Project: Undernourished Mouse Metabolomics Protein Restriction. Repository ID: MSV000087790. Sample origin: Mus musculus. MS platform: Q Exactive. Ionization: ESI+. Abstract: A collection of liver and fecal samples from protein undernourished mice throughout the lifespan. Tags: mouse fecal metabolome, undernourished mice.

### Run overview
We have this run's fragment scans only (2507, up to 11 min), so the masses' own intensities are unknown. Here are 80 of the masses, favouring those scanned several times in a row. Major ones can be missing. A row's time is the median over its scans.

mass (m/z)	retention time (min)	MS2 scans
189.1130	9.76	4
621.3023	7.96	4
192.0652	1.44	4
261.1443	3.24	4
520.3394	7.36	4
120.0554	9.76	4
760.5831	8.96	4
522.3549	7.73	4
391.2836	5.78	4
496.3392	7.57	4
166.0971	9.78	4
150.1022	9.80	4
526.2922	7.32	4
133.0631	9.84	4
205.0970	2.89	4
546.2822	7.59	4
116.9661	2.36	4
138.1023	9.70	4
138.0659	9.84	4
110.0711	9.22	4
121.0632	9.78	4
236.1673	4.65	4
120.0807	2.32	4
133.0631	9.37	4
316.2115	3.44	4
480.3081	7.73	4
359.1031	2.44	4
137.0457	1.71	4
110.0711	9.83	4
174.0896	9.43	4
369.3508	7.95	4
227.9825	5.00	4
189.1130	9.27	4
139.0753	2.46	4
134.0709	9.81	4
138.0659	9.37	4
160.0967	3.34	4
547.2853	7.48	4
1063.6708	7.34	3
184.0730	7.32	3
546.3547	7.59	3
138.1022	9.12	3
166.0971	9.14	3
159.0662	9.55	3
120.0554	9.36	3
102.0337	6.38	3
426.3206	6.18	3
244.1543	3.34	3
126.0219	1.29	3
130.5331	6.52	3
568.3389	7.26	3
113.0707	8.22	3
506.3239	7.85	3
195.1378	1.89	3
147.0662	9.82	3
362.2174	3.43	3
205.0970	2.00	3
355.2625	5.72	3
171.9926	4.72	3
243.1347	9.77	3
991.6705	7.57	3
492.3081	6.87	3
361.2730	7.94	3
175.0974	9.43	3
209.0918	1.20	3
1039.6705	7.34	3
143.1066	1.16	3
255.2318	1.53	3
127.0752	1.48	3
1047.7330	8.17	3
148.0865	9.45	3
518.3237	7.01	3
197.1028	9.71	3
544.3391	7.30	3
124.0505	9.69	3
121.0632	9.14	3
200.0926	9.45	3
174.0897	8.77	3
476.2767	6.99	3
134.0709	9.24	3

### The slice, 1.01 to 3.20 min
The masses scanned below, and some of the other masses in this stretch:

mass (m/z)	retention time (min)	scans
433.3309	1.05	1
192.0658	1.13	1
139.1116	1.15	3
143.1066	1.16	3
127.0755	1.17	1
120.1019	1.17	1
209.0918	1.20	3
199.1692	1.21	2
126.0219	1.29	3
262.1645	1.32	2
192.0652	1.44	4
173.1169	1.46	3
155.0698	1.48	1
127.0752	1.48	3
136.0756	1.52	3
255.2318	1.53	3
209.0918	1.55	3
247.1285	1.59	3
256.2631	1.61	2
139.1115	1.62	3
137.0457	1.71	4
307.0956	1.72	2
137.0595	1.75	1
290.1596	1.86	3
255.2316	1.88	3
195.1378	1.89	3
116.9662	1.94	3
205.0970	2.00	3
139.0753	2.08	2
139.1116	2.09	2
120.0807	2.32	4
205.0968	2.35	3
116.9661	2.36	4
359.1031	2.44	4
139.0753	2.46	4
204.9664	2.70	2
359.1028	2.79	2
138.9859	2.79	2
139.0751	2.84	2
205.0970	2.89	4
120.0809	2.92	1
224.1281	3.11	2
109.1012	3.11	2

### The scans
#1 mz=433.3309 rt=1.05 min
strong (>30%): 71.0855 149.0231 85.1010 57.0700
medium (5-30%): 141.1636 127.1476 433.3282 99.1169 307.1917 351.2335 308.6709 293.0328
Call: C27H45O4+; most likely C27H44O4 as [M+H]+. No structure assigned. Class: Benzene and substituted derivatives.
Fragment ions: m/z 433.3282 C27H45O4+ (precursor); m/z 149.0231 C8H5O3+; m/z 141.1636 C10H21+; m/z 127.1476 C9H19+; m/z 99.1169 C7H15+; m/z 85.1010 C6H13+; m/z 71.0855 C5H11+; m/z 57.0700 C4H9+
Ranked candidates for C27H44O4 [M+H]+: CC(C)CCCCCCCOC(=O)c1ccccc1C(=O)OCCCCCCC(C)C: 14%; 2-O-decyl 1-O-nonyl benzene-1,2-dicarboxylate, CCCCCCCCCCOC(=O)c1ccccc1C(=O)OCCCCCCCCC: 9%; other: 77%

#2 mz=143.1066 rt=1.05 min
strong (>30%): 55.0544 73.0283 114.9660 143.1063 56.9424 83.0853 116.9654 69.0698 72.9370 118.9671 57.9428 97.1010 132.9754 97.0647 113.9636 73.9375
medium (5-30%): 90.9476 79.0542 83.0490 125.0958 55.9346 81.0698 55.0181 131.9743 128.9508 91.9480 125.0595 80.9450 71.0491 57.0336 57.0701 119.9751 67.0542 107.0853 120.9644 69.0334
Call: C8H15O2+; most likely C8H14O2 as [M+H]+. No structure assigned.

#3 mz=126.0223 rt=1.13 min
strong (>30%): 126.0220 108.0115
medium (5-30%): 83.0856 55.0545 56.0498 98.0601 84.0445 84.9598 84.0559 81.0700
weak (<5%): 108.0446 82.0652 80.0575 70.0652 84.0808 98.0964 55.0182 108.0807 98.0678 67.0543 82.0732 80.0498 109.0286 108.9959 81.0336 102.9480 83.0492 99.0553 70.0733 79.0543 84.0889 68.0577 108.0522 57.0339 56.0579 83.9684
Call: Likely Taurine, NCCS(=O)(=O)O (C2H7NO3S, [M+H]+).

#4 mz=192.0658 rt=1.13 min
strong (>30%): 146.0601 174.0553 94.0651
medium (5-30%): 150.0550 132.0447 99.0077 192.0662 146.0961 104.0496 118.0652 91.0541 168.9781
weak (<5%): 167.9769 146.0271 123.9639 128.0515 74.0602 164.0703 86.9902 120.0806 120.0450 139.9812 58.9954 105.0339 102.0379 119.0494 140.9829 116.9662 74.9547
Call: C10H10NO3+; most likely C10H9NO3 as [M+H]+. No structure assigned.
Fragment ions: m/z 192.0662 C10H10NO3+ (precursor); m/z 174.0553 C10H8NO2+ (H2O lost); m/z 150.0550 C8H8NO2+ (C2H2O lost); m/z 146.0601 C9H8NO+ (CH2O2 lost); m/z 132.0447 C8H6NO+ (C2H4O2 lost); m/z 118.0652 C8H8N+ (C2H2O3 lost); m/z 104.0496 C7H6N+ (C3H4O3 lost); m/z 99.0077 C4H3O3+ (C6H7N lost); m/z 94.0651 C6H8N+ (C4H2O3 lost); m/z 91.0541 C7H7+

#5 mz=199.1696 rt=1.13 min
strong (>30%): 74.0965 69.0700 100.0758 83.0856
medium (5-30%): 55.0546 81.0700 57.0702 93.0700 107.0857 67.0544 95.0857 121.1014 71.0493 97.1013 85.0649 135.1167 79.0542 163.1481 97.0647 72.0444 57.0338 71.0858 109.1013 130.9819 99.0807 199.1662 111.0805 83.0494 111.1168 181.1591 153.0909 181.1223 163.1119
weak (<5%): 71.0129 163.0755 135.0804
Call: C12H23O2+; most likely C12H22O2 as [M+H]+. No structure assigned.
Fragment ions: m/z 163.1481 C12H19+ (2 H2O lost); m/z 135.1167 C10H15+; m/z 121.1014 C9H13+; m/z 111.1168 C8H15+ (C4H8O2 lost); m/z 111.0805 C7H11O+ (C5H12O lost); m/z 109.1013 C8H13+ (C4H10O2 lost); m/z 107.0857 C8H11+; m/z 99.0807 C6H11O+; m/z 97.1013 C7H13+; m/z 97.0647 C6H9O+; m/z 95.0857 C7H11+; m/z 93.0700 C7H9+; m/z 85.0649 C5H9O+; m/z 83.0856 C6H11+; m/z 83.0494 C5H7O+; m/z 81.0700 C6H9+; m/z 79.0542 C6H7+; m/z 71.0858 C5H11+; m/z 71.0493 C4H7O+; m/z 71.0129 C3H3O2+; m/z 69.0700 C5H9+; m/z 67.0544 C5H7+; m/z 57.0702 C4H9+; m/z 57.0338 C3H5O+; m/z 55.0546 C4H7+

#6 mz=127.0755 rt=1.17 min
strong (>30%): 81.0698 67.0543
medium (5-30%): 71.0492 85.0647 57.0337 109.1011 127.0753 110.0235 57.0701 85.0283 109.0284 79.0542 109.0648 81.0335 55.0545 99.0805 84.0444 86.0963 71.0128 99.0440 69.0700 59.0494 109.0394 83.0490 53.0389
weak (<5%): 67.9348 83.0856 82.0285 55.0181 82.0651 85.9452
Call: C7H11O2+; most likely C7H10O2 as [M+H]+. No structure assigned.
Fragment ions: m/z 127.0753 C7H11O2+ (precursor); m/z 109.0648 C7H9O+ (H2O lost); m/z 99.0805 C6H11O+ (CO lost); m/z 99.0440 C5H7O2+ (C2H4 lost); m/z 85.0647 C5H9O+ (C2H2O lost); m/z 85.0283 C4H5O2+ (C3H6 lost); m/z 83.0490 C5H7O+ (C2H4O lost); m/z 81.0698 C6H9+ (CH2O2 lost); m/z 81.0335 C5H5O+ (C2H6O lost); m/z 79.0542 C6H7+ (CH4O2 lost); m/z 71.0492 C4H7O+ (C3H4O lost); m/z 71.0128 C3H3O2+ (C4H8 lost); m/z 69.0700 C5H9+ (C2H2O2 lost); m/z 67.0543 C5H7+ (C2H4O2 lost); m/z 59.0494 C3H7O+ (C4H4O lost); m/z 57.0701 C4H9+ (C3H2O2 lost); m/z 57.0337 C3H5O+ (C4H6O lost); m/z 55.0545 C4H7+ (C3H4O2 lost); m/z 53.0389 C4H5+ (C3H6O2 lost)

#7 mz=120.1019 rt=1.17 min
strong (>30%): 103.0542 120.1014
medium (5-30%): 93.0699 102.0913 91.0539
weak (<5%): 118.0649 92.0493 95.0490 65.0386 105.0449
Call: Ion formula probably C5H14NO2+. The call may need more than this one scan.

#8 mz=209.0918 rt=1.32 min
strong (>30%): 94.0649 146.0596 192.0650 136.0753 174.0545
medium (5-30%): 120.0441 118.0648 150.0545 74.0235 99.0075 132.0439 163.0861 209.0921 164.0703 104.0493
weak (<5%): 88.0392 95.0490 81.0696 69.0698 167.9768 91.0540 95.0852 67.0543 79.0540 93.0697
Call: [M+H]+ of Kynurenine (C10H12N2O3); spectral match. C(N)(CC(=O)c1ccccc1N)C(=O)O.
Fragment ions: m/z 209.0921 C10H13N2O3+ (precursor); m/z 192.0650 C10H10NO3+ (NH3 lost); m/z 174.0545 C10H8NO2+ (H2O + NH3 lost); m/z 164.0703 C9H10NO2+ (CH3NO lost); m/z 163.0861 C9H11N2O+ (CH2O2 lost); m/z 150.0545 C8H8NO2+ (C2H5NO lost); m/z 146.0596 C9H8NO+ (CH5NO2 lost); m/z 136.0753 C8H10NO+ (C2H3NO2 lost); m/z 132.0439 C8H6NO+ (C2H7NO2 lost); m/z 120.0441 C7H6NO+ (C3H7NO2 lost); m/z 118.0648 C8H8N+ (C2H5NO3 lost); m/z 104.0493 C7H6N+; m/z 99.0075 C4H3O3+; m/z 94.0649 C6H8N+; m/z 88.0392 C3H6NO2+; m/z 74.0235 C2H4NO2+

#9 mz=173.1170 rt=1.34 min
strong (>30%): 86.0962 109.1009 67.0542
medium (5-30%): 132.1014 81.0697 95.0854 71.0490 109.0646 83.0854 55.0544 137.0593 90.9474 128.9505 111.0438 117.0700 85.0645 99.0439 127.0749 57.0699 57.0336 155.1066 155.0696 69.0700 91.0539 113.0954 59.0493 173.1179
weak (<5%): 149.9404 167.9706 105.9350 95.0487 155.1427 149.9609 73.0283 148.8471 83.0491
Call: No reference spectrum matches. No confident formula. Losses from the precursor: CH2O2 + H2O to 109.1009. Low-mass fragments fit 155.1066 C9H15O2+, 132.1014 C6H14NO2+, 127.0749 C7H11O2+, 113.0954 C7H13O+, 109.1009 C8H13+, 99.0439 C5H7O2+, 95.0854 C7H11+, 85.0645 C5H9O+, 83.0854 C6H11+, 81.0697 C6H9+, 71.0490 C4H7O+, 69.0700 C5H9+, 67.0542 C5H7+, 59.0493 C3H7O+, 57.0699 C4H9+, 57.0336 C3H5O+, 55.0544 C4H7+.

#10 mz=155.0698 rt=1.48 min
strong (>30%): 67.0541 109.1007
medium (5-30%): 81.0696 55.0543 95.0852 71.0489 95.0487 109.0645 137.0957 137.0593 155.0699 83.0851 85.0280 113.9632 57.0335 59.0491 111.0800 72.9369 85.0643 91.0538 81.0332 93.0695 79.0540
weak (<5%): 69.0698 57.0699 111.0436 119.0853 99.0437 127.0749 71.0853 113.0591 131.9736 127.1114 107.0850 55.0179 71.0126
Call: C8H11O3+; most likely C8H10O3 as [M+H]+. No structure assigned.
Fragment ions: m/z 155.0699 C8H11O3+ (precursor); m/z 137.0593 C8H9O2+ (H2O lost); m/z 111.0800 C7H11O+ (CO2 lost); m/z 111.0436 C6H7O2+ (C2H4O lost); m/z 109.0645 C7H9O+ (CH2O2 lost); m/z 99.0437 C5H7O2+ (C3H4O lost); m/z 95.0487 C6H7O+ (C2H4O2 lost); m/z 93.0695 C7H9+ (CH2O3 lost); m/z 91.0538 C7H7+ (CH2O2 + H2O lost); m/z 85.0643 C5H9O+ (C3H2O2 lost); m/z 85.0280 C4H5O2+ (C4H6O lost); m/z 83.0851 C6H11+ (C2O3 lost); m/z 81.0696 C6H9+ (C2H2O3 lost); m/z 81.0332 C5H5O+ (C3H6O2 lost); m/z 79.0540 C6H7+ (C2H4O3 lost); m/z 71.0489 C4H7O+ (C4H4O2 lost); m/z 69.0698 C5H9+ (C3H2O3 lost); m/z 67.0541 C5H7+ (C3H4O3 lost); m/z 59.0491 C3H7O+ (C5H4O2 lost); m/z 57.0699 C4H9+ (C4H2O3 lost); m/z 57.0335 C3H5O+ (C5H6O2 lost); m/z 55.0543 C4H7+

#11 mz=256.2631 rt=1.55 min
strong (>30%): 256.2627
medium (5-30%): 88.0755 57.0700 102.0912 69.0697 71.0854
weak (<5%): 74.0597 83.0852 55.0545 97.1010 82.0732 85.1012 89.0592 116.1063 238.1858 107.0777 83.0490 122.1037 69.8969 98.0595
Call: Likely Palmitamide, CCCCCCCCCCCCCCCC(N)=O or a close isomer (C16H33NO, [M+H]+).
Fragment ions: m/z 256.2627 C16H34NO+ (precursor); m/z 116.1063 C6H14NO+; m/z 102.0912 C5H12NO+; m/z 97.1010 C7H13+; m/z 88.0755 C4H10NO+; m/z 85.1012 C6H13+; m/z 83.0852 C6H11+; m/z 83.0490 C5H7O+; m/z 74.0597 C3H8NO+; m/z 71.0854 C5H11+; m/z 69.0697 C5H9+; m/z 57.0700 C4H9+; m/z 55.0545 C4H7+

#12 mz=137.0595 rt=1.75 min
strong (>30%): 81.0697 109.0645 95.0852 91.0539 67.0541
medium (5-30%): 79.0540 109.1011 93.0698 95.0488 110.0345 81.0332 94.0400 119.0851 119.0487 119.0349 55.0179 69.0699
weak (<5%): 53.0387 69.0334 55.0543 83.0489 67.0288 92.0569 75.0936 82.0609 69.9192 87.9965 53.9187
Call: C8H9O2+; most likely C8H8O2 as [M+H]+. No structure assigned.
Fragment ions: m/z 119.0487 C8H7O+ (H2O lost); m/z 109.0645 C7H9O+ (CO lost); m/z 95.0488 C6H7O+ (C2H2O lost); m/z 93.0698 C7H9+ (CO2 lost); m/z 91.0539 C7H7+ (CH2O2 lost); m/z 81.0697 C6H9+ (C2O2 lost); m/z 81.0332 C5H5O+ (C3H4O lost); m/z 79.0540 C6H7+ (C2H2O2 lost); m/z 67.0541 C5H7+ (C3H2O2 lost); m/z 55.0179 C3H3O+ (C5H6O lost); m/z 53.0387 C4H5+ (C4H4O2 lost)
Ranked candidates for C8H8O2 [M+H]+: Phenylacetic acid, O=C(O)Cc1ccccc1: 10%; 4-Hydroxyphenylacetaldehyde, O=CCc1ccc(O)cc1: 4%; other: 86%

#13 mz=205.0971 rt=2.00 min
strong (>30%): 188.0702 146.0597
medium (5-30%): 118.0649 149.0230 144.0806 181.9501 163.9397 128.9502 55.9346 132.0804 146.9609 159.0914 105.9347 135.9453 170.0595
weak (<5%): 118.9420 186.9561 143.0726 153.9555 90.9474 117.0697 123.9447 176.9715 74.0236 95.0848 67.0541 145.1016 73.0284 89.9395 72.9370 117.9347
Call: Likely Tryptophan, NC(Cc1c[nH]c2ccccc12)C(=O)O (C11H12N2O2, [M+H]+).
Fragment ions: m/z 188.0702 C11H10NO2+ (NH3 lost); m/z 170.0595 C11H8NO+ (H2O + NH3 lost); m/z 159.0914 C10H11N2+ tryptophan immonium; m/z 146.0597 C9H8NO+ (C2H5NO lost); m/z 144.0806 C10H10N+ (CH3NO2 lost); m/z 132.0804 C9H10N+ (C2H3NO2 lost); m/z 118.0649 C8H8N+ (C3H5NO2 lost)
Ranked candidates for C11H12N2O2 [M+H]+: Tryptophan, NC(Cc1c[nH]c2ccccc12)C(=O)O: 84%; other: 16%

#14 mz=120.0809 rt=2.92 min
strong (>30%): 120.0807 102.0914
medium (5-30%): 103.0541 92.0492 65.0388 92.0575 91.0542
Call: Ion formula C8H10N+; adduct and structure open.
Fragment ions: m/z 120.0807 C8H10N+ (precursor); m/z 103.0541 C8H7+ (NH3 lost); m/z 92.0492 C6H6N+ (C2H4 lost); m/z 91.0542 C7H7+ (CH3N lost); m/z 65.0388 C5H5+ (C3H5N lost)

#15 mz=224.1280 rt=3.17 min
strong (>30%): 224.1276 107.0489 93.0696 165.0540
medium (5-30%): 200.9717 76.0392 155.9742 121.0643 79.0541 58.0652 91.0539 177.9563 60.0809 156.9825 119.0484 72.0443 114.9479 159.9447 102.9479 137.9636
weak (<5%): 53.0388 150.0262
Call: Ion formula C12H18NO3+; adduct and structure open.
Fragment ions: m/z 224.1276 C12H18NO3+ (precursor); m/z 165.0540 C9H9O3+ (C3H9N lost); m/z 121.0643 C8H9O+; m/z 119.0484 C8H7O+; m/z 107.0489 C7H7O+; m/z 93.0696 C7H9+; m/z 91.0539 C7H7+; m/z 79.0541 C6H7+; m/z 76.0392 C2H6NO2+; m/z 72.0443 C3H6NO+; m/z 60.0809 C3H10N+; m/z 58.0652 C3H8N+; m/z 53.0388 C4H5+

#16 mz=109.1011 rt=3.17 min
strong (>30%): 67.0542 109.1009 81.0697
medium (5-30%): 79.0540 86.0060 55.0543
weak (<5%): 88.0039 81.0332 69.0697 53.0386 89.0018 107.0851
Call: Ion formula C8H13+; adduct and structure open.
Fragment ions: m/z 109.1009 C8H13+ (precursor); m/z 81.0697 C6H9+ (C2H4 lost); m/z 79.0540 C6H7+ (C2H6 lost); m/z 67.0542 C5H7+ (C3H6 lost); m/z 55.0543 C4H7+ (C4H6 lost)

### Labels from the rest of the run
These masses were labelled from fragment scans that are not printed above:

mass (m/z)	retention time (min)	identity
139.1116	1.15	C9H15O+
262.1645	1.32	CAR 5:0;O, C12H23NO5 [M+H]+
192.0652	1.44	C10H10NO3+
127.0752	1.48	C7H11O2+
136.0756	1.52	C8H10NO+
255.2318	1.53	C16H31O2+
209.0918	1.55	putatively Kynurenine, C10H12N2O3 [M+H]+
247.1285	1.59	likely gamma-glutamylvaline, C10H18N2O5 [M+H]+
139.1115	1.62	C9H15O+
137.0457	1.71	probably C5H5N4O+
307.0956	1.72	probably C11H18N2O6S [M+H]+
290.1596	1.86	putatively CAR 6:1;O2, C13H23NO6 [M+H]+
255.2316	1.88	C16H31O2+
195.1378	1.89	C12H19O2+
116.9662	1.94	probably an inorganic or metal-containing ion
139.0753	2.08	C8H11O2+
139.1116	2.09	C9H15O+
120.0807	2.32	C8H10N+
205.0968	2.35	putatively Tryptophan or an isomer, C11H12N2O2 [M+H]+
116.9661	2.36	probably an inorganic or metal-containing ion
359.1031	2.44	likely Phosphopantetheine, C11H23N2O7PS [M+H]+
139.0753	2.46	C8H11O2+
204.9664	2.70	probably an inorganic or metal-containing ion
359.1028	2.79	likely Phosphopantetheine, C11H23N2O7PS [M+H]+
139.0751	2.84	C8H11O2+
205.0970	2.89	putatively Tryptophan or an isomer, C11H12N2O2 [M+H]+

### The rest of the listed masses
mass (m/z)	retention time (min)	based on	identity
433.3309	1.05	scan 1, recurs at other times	probably C27H44O4 [M+H]+ (perhaps background, or a peak's tail)
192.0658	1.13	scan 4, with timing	probably [M+H-NH3]+ of the molecule that gives 209.0918 (putatively Kynurenine)
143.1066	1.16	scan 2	probably C8H14O2 [M+H]+
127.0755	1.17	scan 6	probably C7H10O2 [M+H]+
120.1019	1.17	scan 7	tentatively C5H14NO2+
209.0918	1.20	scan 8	putatively Kynurenine, C10H12N2O3 [M+H]+
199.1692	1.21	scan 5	probably C12H22O2 [M+H]+
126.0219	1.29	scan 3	likely Taurine, C2H7NO3S [M+H]+
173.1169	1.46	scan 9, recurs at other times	unknown (perhaps background, or a peak's tail)
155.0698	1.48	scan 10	probably C8H10O3 [M+H]+
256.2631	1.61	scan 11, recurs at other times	likely Palmitamide or an isomer, C16H33NO [M+H]+, usually a lab contaminant (perhaps background, or a peak's tail)
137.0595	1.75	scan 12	probably C8H8O2 [M+H]+
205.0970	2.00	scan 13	likely Tryptophan, C11H12N2O2 [M+H]+
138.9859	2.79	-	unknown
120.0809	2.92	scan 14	C8H10N+
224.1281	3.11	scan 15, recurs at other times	C12H18NO3+ (perhaps background, or a peak's tail)
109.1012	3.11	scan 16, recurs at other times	C8H13+ (perhaps background, or a peak's tail)

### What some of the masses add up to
- At 1.20 min, 2 masses probably come from one molecule, putatively Kynurenine (C10H12N2O3): 209.0918 [M+H]+ and 192.0658 [M+H-NH3]+.